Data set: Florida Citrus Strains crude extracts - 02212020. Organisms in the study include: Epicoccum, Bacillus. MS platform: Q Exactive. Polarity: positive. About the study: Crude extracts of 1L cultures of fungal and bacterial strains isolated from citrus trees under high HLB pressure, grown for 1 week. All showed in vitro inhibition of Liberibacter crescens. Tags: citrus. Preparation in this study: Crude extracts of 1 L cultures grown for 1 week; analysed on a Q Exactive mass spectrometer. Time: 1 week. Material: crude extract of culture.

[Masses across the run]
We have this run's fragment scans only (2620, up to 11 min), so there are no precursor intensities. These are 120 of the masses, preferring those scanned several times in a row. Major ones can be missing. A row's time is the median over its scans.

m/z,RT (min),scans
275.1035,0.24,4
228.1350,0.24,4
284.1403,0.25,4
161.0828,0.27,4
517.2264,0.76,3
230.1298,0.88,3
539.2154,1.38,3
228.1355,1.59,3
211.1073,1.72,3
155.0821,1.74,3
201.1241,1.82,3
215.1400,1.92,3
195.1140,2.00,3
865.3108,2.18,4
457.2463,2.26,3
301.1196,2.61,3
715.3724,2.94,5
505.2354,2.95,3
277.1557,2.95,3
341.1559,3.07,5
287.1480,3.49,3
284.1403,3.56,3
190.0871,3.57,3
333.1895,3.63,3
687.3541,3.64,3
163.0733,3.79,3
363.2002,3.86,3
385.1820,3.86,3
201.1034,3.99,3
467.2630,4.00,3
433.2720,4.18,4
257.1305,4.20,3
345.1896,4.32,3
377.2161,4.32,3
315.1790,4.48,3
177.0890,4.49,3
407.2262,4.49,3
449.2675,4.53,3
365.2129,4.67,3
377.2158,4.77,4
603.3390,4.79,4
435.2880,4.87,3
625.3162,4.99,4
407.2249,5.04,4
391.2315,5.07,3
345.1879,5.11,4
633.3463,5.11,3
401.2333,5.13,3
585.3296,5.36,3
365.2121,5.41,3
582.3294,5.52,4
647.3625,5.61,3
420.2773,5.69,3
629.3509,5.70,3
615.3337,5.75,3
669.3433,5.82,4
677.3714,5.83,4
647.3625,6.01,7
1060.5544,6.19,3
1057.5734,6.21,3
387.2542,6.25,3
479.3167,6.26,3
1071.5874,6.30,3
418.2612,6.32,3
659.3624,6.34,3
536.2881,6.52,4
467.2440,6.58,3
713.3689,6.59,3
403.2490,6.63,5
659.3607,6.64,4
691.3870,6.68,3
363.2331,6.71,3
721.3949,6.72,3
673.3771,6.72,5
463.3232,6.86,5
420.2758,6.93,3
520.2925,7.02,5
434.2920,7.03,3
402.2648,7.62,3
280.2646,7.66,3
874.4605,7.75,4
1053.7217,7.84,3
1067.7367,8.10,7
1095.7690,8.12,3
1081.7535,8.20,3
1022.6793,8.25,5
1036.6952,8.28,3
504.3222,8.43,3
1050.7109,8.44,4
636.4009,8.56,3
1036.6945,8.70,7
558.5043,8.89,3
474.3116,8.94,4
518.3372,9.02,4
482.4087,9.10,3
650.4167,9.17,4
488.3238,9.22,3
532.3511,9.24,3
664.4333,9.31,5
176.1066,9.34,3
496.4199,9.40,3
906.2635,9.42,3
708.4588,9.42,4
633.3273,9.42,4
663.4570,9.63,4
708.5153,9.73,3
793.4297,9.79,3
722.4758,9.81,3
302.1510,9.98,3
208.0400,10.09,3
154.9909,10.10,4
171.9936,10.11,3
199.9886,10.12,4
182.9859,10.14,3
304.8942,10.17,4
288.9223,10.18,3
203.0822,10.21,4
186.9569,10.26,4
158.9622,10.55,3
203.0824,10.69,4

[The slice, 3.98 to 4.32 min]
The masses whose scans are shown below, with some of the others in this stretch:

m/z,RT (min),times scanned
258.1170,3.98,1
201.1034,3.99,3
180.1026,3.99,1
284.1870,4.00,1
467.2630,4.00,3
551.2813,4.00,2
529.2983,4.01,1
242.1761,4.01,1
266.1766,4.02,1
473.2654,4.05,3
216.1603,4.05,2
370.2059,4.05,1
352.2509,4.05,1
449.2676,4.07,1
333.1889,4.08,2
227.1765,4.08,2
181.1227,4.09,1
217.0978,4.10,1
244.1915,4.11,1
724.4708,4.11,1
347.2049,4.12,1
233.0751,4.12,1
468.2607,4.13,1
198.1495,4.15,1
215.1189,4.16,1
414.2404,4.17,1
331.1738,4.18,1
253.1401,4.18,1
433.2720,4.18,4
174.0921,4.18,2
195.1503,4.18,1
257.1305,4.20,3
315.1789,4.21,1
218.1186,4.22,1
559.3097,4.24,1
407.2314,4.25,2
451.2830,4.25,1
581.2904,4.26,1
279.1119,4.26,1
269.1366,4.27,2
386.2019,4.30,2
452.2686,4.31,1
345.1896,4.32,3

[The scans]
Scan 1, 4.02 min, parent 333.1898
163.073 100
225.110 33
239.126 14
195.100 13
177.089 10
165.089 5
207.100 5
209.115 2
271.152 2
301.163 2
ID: Likely formula C12H24N6O5 ([M+H]+, ion C12H25N6O5+).
Peak assignments: 239.126 C9H15N6O2+; 177.089 C7H9N6+; 165.089 C6H9N6+; 163.073 C6H7N6+
Chance of each structure for C12H24N6O5 [M+H]+: COCN(COC)c1nc(NCO)nc(N(COC)COC)n1 (0.47); COCNc1nc(N(CO)COC)nc(N(COC)COC)n1 (0.30); something else (0.23)

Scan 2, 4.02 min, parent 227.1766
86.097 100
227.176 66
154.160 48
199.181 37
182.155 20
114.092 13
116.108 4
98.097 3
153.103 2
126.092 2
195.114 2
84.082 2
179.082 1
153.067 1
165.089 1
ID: Tentatively Cyclo(L-leucyl-leucyl), CC(C)CC1NC(=O)C(CC(C)C)NC1=O or a related isomer (C12H22N2O2, [M+H]+).
Peak assignments: 227.176 precursor; 199.181 C11H23N2O+ (CO lost); 182.155 C11H20NO+ (CH3NO lost); 154.160 C10H20N+ (C2H3NO2 lost); 116.108 C6H14NO+ (C6H9NO lost); 114.092 C6H12NO+ (C6H11NO lost); 86.097 C5H12N+ (C7H11NO2 lost)

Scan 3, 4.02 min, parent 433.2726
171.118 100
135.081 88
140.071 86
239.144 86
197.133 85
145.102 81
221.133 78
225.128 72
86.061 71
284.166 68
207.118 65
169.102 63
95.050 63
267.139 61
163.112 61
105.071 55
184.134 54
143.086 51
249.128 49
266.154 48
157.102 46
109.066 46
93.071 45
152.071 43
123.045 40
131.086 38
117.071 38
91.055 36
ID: Low-mass fragments fit 171.118 C13H15+, 169.102 C13H13+, 163.112 C11H15O+, 157.102 C12H13+, 152.071 C8H10NO2+, 145.102 C11H13+, 143.086 C11H11+, 140.071 C7H10NO2+, 135.081 C9H11O+, 131.086 C10H11+, 123.045 C7H7O2+, 117.071 C9H9+, 109.066 C7H9O+, 105.071 C8H9+, 95.050 C6H7O+, 93.071 C7H9+, 91.055 C7H7+, 86.061 C4H8NO+. Possible markers: 91.055 (benzyl or tropylium). Formula candidates: C24H37N2O5+, score 0.11. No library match.

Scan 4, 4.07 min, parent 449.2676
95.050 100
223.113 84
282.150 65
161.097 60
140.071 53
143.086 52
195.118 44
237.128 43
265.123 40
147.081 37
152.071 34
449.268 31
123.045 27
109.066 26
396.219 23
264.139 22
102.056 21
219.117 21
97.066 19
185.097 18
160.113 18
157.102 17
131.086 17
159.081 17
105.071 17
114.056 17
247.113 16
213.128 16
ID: Low-mass fragments fit 160.113 C11H14N+, 157.102 C12H13+, 152.071 C8H10NO2+, 143.086 C11H11+, 140.071 C7H10NO2+, 131.086 C10H11+, 123.045 C7H7O2+, 114.056 C5H8NO2+, 109.066 C7H9O+, 105.071 C8H9+, 102.056 C4H8NO2+, 97.066 C6H9O+, 95.050 C6H7O+. No formula scored well. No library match.

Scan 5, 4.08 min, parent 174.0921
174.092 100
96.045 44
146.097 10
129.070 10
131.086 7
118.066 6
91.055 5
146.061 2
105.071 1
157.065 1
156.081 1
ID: The ion is C11H12NO+.
Peak assignments: 174.092 precursor; 146.097 C10H12N+ (CO lost); 131.086 C10H11+ (HNCO lost); 129.070 C10H9+ (CH3NO lost); 118.066 C8H8N+ (C3H4O lost); 96.045 C5H6NO+ (C6H6 lost); 91.055 C7H7+ (C4H5NO lost)

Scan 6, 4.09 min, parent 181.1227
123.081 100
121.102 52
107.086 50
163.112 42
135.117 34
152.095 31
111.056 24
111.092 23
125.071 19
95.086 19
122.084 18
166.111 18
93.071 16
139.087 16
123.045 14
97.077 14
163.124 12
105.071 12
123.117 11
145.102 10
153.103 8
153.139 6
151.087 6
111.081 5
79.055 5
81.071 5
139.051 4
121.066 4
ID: Likely formula C11H16O2 ([M+H]+, ion C11H17O2+).
Peak assignments: 163.112 C11H15O+ (H2O lost); 145.102 C11H13+ (2 H2O lost); 135.117 C10H15+ (CH2O2 lost); 123.117 C9H15+ (C2H2O2 lost); 123.081 C8H11O+ (C3H6O lost); 123.045 C7H7O2+ (C4H10 lost); 121.102 C9H13+ (C2H4O2 lost); 111.081 C7H11O+ (C4H6O lost); 107.086 C8H11+ (C3H6O2 lost); 105.071 C8H9+ (C3H8O2 lost); 95.086 C7H11+ (C4H6O2 lost); 93.071 C7H9+ (C4H8O2 lost); 81.071 C6H9+ (C5H8O2 lost); 79.055 C6H7+ (C5H10O2 lost)

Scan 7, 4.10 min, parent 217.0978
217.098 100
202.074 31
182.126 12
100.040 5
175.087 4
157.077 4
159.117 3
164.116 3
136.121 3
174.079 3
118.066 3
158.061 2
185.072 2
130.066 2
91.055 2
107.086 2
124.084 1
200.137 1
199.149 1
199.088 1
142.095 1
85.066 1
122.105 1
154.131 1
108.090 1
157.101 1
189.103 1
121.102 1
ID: Likely formula C12H12N2O2 ([M+H]+, ion C12H13N2O2+).
Peak assignments: 217.098 precursor; 202.074 C11H10N2O2+•; 185.072 C11H9N2O+ (CH4O lost); 175.087 C10H11N2O+ (C2H2O lost); 158.061 C10H8NO+ (C2H5NO lost); 157.077 C10H9N2+ (C2H4O2 lost); 130.066 C9H8N+ (C3H5NO2 lost); 118.066 C8H8N+ (C4H5NO2 lost); 107.086 C8H11+ (C4H2N2O2 lost); 100.040 C4H6NO2+ (C8H7N lost); 91.055 C7H7+ (C5H6N2O2 lost)

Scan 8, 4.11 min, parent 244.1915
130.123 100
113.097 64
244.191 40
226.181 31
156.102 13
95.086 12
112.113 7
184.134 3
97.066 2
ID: Likely formula C13H25NO3 ([M+H]+, ion C13H26NO3+).
Peak assignments: 244.191 precursor; 226.181 C13H24NO2+ (H2O lost); 156.102 C8H14NO2+ (C5H12O lost); 130.123 C7H16NO+ (C6H10O2 lost); 113.097 C7H13O+ (C6H13NO2 lost); 112.113 C7H14N+ (C6H12O3 lost); 95.086 C7H11+ (C6H15NO3 lost)
Chance of each structure for C13H25NO3 [M+H]+: 6-hydroxy-N-(6-oxoheptyl)hexanamide, CC(=O)CCCCCNC(=O)CCCCCO (0.50); something else (0.50)

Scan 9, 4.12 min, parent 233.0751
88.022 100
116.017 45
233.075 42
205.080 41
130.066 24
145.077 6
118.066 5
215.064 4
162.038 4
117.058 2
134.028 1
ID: Likely formula C12H12N2OS ([M+H]+, ion C12H13N2OS+).
Peak assignments: 233.075 precursor; 215.064 C12H11N2S+ (H2O lost); 205.080 C11H13N2S+ (CO lost); 162.038 C9H8NS+ (C3H5NO lost); 145.077 C9H9N2+ (C3H4OS lost); 130.066 C9H8N+ (C3H5NOS lost); 118.066 C8H8N+ (C4H5NOS lost); 116.017 C4H6NOS+ (C8H7N lost); 88.022 C3H6NS+ (C9H7NO lost)
Chance of each structure for C12H12N2OS [M+H]+: O=C1NCCSC1c1c[nH]c2ccccc12 (in silico) (0.08); O=C1SCCNC1c1c[nH]c2ccccc12 (in silico) (0.05); O=CN1CCSC1c1c[nH]c2ccccc12 (in silico) (0.04); something else (0.83)

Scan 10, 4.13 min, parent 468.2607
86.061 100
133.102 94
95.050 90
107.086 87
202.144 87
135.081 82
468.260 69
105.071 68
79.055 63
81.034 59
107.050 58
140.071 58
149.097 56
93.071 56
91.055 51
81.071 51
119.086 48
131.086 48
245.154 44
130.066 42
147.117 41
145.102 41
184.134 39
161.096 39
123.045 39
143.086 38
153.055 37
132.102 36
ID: Best ion formula, uncertain: C24H38NO8+.
Peak assignments: 468.260 precursor; 245.154 C16H21O2+; 202.144 C10H20NO3+; 184.134 C10H18NO2+; 161.096 C11H13O+; 153.055 C8H9O3+; 149.097 C10H13O+; 147.117 C11H15+; 145.102 C11H13+; 143.086 C11H11+; 135.081 C9H11O+; 133.102 C10H13+; 131.086 C10H11+; 123.045 C7H7O2+; 119.086 C9H11+; 107.086 C8H11+; 107.050 C7H7O+; 105.071 C8H9+; 95.050 C6H7O+; 93.071 C7H9+; 91.055 C7H7+; 81.071 C6H9+; 81.034 C5H5O+; 79.055 C6H7+

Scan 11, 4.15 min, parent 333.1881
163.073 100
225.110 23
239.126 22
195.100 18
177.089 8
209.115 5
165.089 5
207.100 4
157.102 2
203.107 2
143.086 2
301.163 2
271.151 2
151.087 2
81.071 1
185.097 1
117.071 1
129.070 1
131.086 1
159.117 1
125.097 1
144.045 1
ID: Likely formula C12H24N6O5 ([M+H]+, ion C12H25N6O5+).
Peak assignments: 239.126 C9H15N6O2+; 177.089 C7H9N6+; 165.089 C6H9N6+; 163.073 C6H7N6+
Chance of each structure for C12H24N6O5 [M+H]+: COCN(COC)c1nc(NCO)nc(N(COC)COC)n1 (0.47); COCNc1nc(N(CO)COC)nc(N(COC)COC)n1 (0.30); something else (0.23)

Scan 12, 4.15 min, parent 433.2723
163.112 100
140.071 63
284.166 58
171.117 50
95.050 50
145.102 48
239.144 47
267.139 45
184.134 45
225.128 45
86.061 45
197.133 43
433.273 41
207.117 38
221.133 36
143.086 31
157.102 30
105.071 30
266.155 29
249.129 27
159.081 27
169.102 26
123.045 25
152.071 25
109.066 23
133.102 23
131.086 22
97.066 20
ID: Low-mass fragments fit 171.117 C13H15+, 169.102 C13H13+, 163.112 C11H15O+, 157.102 C12H13+, 152.071 C8H10NO2+, 145.102 C11H13+, 143.086 C11H11+, 140.071 C7H10NO2+, 133.102 C10H13+, 131.086 C10H11+, 123.045 C7H7O2+, 109.066 C7H9O+, 105.071 C8H9+, 97.066 C6H9O+, 95.050 C6H7O+, 86.061 C4H8NO+. Formula candidates: C24H37N2O5+, score 0.22. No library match.

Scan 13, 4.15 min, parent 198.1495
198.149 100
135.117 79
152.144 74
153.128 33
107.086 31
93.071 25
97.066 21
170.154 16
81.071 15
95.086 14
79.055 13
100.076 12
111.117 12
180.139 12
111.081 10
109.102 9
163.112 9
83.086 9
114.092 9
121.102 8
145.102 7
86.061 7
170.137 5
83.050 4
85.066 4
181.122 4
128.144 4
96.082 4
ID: Elutes with scan 6, and the two masses fit one molecule, C11H16O2, as [M+H]+ there and [M+NH4]+ here. The ion is then C11H20NO2+.
Peak assignments: 198.149 precursor; 181.122 C11H17O2+ (NH3 lost); 180.139 C11H18NO+ (H2O lost); 170.154 C10H20NO+ (CO lost); 163.112 C11H15O+ (H2O + NH3 lost); 153.128 C10H17O+ (CH3NO lost); 152.144 C10H18N+ (CH2O2 lost); 145.102 C11H13+ (2 H2O + NH3 lost); 135.117 C10H15+ (CH5NO2 lost); 128.144 C8H18N+ (C3H2O2 lost); 121.102 C9H13+ (C2H7NO2 lost); 114.092 C6H12NO+ (C5H8O lost); 111.117 C8H15+ (C3H5NO2 lost); 111.081 C7H11O+ (C4H9NO lost); 109.102 C8H13+ (C3H7NO2 lost); 107.086 C8H11+ (C3H9NO2 lost); 100.076 C5H10NO+ (C6H10O lost); 97.066 C6H9O+ (C5H11NO lost); 96.082 C6H10N+ (C5H10O2 lost); 95.086 C7H11+ (C4H9NO2 lost); 93.071 C7H9+ (C4H11NO2 lost); 86.061 C4H8NO+ (C7H12O lost); 85.066 C5H9O+ (C6H11NO lost); 83.086 C6H11+ (C5H9NO2 lost); 83.050 C5H7O+ (C6H13NO lost); 81.071 C6H9+ (C5H11NO2 lost); 79.055 C6H7+ (C5H13NO2 lost)

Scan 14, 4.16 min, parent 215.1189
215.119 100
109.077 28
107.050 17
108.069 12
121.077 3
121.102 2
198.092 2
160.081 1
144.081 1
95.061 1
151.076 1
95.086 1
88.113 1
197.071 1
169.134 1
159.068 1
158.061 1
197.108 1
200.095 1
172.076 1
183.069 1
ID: Likely formula C13H14N2O ([M+H]+, ion C13H15N2O+).
Peak assignments: 215.119 precursor; 198.092 C13H12NO+ (NH3 lost); 144.081 C10H10N+ (C3H5NO lost); 121.102 C9H13+ (C4H2N2O lost); 121.077 C7H9N2+ (C6H6O lost); 109.077 C6H9N2+ (C7H6O lost); 108.069 C6H8N2+•; 107.050 C7H7O+ (C6H8N2 lost); 95.061 C5H7N2+ (C8H8O lost)

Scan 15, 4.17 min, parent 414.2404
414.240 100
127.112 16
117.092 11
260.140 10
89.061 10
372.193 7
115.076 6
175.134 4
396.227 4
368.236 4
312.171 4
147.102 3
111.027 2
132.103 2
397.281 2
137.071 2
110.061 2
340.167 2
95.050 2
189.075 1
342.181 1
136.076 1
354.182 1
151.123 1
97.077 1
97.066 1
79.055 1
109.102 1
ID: Likely formula C23H31N3O4 ([M+H]+, ion C23H32N3O4+).
Peak assignments: 414.240 precursor; 372.193 C20H26N3O4+ (C3H6 lost); 368.236 C22H30N3O2+ (CH2O2 lost); 354.182 C20H24N3O3+ (C3H8O lost); 340.167 C19H22N3O3+ (C4H10O lost); 312.171 C18H22N3O2+ (C5H10O2 lost); 260.140 C14H18N3O2+ (C9H14O2 lost); 175.134 C9H19O3+; 151.123 C9H15N2+; 147.102 C7H15O3+; 137.071 C7H9N2O+; 136.076 C8H10NO+; 132.103 C6H14NO2+; 127.112 C8H15O+; 117.092 C6H13O2+; 115.076 C6H11O2+; 110.061 C6H8NO+; 109.102 C8H13+; 97.077 C5H9N2+; 97.066 C6H9O+; 95.050 C6H7O+; 79.055 C6H7+

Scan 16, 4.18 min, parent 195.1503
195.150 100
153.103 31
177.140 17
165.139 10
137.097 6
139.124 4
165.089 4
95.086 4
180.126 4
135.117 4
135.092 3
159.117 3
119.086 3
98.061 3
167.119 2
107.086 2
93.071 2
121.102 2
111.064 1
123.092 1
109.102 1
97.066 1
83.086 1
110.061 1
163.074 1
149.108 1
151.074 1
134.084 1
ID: The ion is C11H19N2O+.
Peak assignments: 195.150 precursor; 180.126 C10H16N2O+•; 177.140 C11H17N2+ (H2O lost); 167.119 C9H15N2O+ (C2H4 lost); 165.139 C10H17N2+ (CH2O lost); 153.103 C8H13N2O+ (C3H6 lost); 139.124 C8H15N2+ (C3H4O lost); 137.097 C9H13O+ (C2H6N2 lost); 135.117 C10H15+ (CH4N2O lost); 135.092 C8H11N2+ (C3H8O lost); 123.092 C7H11N2+ (C4H8O lost); 121.102 C9H13+ (C2H6N2O lost); 119.086 C9H11+ (C2H8N2O lost); 109.102 C8H13+ (C3H6N2O lost); 107.086 C8H11+ (C3H8N2O lost); 98.061 C5H8NO+ (C6H11N lost); 95.086 C7H11+ (C4H8N2O lost); 93.071 C7H9+ (C4H10N2O lost)

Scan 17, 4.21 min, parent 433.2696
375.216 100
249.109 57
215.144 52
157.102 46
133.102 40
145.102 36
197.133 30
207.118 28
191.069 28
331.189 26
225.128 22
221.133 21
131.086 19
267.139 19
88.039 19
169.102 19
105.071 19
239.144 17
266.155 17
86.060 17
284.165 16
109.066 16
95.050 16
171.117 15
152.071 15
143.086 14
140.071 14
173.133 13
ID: Low-mass fragments fit 173.133 C13H17+, 171.117 C13H15+, 169.102 C13H13+, 157.102 C12H13+, 152.071 C8H10NO2+, 145.102 C11H13+, 143.086 C11H11+, 140.071 C7H10NO2+, 133.102 C10H13+, 131.086 C10H11+, 109.066 C7H9O+, 105.071 C8H9+, 95.050 C6H7O+, 88.039 C3H6NO2+, 86.060 C4H8NO+. No formula scored well. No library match.

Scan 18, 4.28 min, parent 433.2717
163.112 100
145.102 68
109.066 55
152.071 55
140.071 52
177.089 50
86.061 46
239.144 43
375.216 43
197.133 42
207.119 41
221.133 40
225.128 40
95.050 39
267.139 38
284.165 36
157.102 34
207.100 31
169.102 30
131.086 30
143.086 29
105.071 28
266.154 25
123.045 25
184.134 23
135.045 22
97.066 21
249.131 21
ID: Low-mass fragments fit 169.102 C13H13+, 163.112 C11H15O+, 157.102 C12H13+, 152.071 C8H10NO2+, 145.102 C11H13+, 143.086 C11H11+, 140.071 C7H10NO2+, 131.086 C10H11+, 123.045 C7H7O2+, 109.066 C7H9O+, 105.071 C8H9+, 97.066 C6H9O+, 95.050 C6H7O+, 86.061 C4H8NO+. Formula candidates: C24H37N2O5+, score 0.49. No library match.

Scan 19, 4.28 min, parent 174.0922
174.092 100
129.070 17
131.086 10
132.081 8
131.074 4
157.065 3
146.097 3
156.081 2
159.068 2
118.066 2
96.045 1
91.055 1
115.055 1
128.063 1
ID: The ion is C11H12NO+.
Peak assignments: 174.092 precursor; 159.068 C10H9NO+•; 157.065 C11H9O+ (NH3 lost); 156.081 C11H10N+ (H2O lost); 146.097 C10H12N+ (CO lost); 132.081 C9H10N+ (C2H2O lost); 131.086 C10H11+ (HNCO lost); 129.070 C10H9+ (CH3NO lost); 118.066 C8H8N+ (C3H4O lost); 115.055 C9H7+ (C2H5NO lost); 96.045 C5H6NO+ (C6H6 lost); 91.055 C7H7+ (C4H5NO lost)

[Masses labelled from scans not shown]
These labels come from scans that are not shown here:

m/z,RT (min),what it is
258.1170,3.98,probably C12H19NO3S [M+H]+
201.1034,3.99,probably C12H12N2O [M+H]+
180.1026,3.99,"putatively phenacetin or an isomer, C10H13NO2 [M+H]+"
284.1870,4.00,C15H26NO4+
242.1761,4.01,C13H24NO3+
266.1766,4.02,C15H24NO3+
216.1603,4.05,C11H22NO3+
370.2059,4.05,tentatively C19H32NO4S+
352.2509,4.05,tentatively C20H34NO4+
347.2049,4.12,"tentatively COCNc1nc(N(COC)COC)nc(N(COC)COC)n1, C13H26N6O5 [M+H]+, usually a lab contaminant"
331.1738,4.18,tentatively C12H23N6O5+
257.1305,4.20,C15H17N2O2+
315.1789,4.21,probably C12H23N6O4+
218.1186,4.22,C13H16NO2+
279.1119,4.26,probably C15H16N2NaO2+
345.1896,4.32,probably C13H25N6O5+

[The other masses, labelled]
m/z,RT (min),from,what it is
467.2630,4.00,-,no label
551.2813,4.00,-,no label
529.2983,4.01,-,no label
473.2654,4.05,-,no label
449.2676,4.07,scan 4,no label
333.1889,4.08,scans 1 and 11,probably C12H24N6O5 [M+H]+
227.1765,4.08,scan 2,"tentatively Cyclo(L-leucyl-leucyl) or an isomer, C12H22N2O2 [M+H]+"
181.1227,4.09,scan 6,probably C11H16O2 [M+H]+
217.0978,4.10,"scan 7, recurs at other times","probably C12H12N2O2 [M+H]+ (perhaps background, or a peak's tail)"
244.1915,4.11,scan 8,probably C13H25NO3 [M+H]+
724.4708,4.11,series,"likely a PEG-type polymer or detergent, one of a series with steps of C2H4O"
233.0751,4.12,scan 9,probably C12H12N2OS [M+H]+
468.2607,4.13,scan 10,tentatively C24H38NO8+
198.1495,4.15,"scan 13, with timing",probably [M+NH4]+ of the molecule that gives 181.1227 (C11H16O2)
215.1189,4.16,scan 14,probably C13H14N2O [M+H]+
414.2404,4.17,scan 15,probably C23H31N3O4 [M+H]+
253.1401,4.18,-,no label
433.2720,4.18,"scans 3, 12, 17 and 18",no label
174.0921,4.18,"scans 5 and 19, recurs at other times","C11H12NO+ (perhaps background, or a peak's tail)"
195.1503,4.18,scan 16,C11H19N2O+
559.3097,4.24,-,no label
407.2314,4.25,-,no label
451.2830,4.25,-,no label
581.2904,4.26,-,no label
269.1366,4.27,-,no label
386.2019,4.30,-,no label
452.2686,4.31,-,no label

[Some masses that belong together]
- At 4.09 min, 2 masses probably come from one molecule, C11H16O2: 181.1227 [M+H]+ and 198.1495 [M+NH4]+.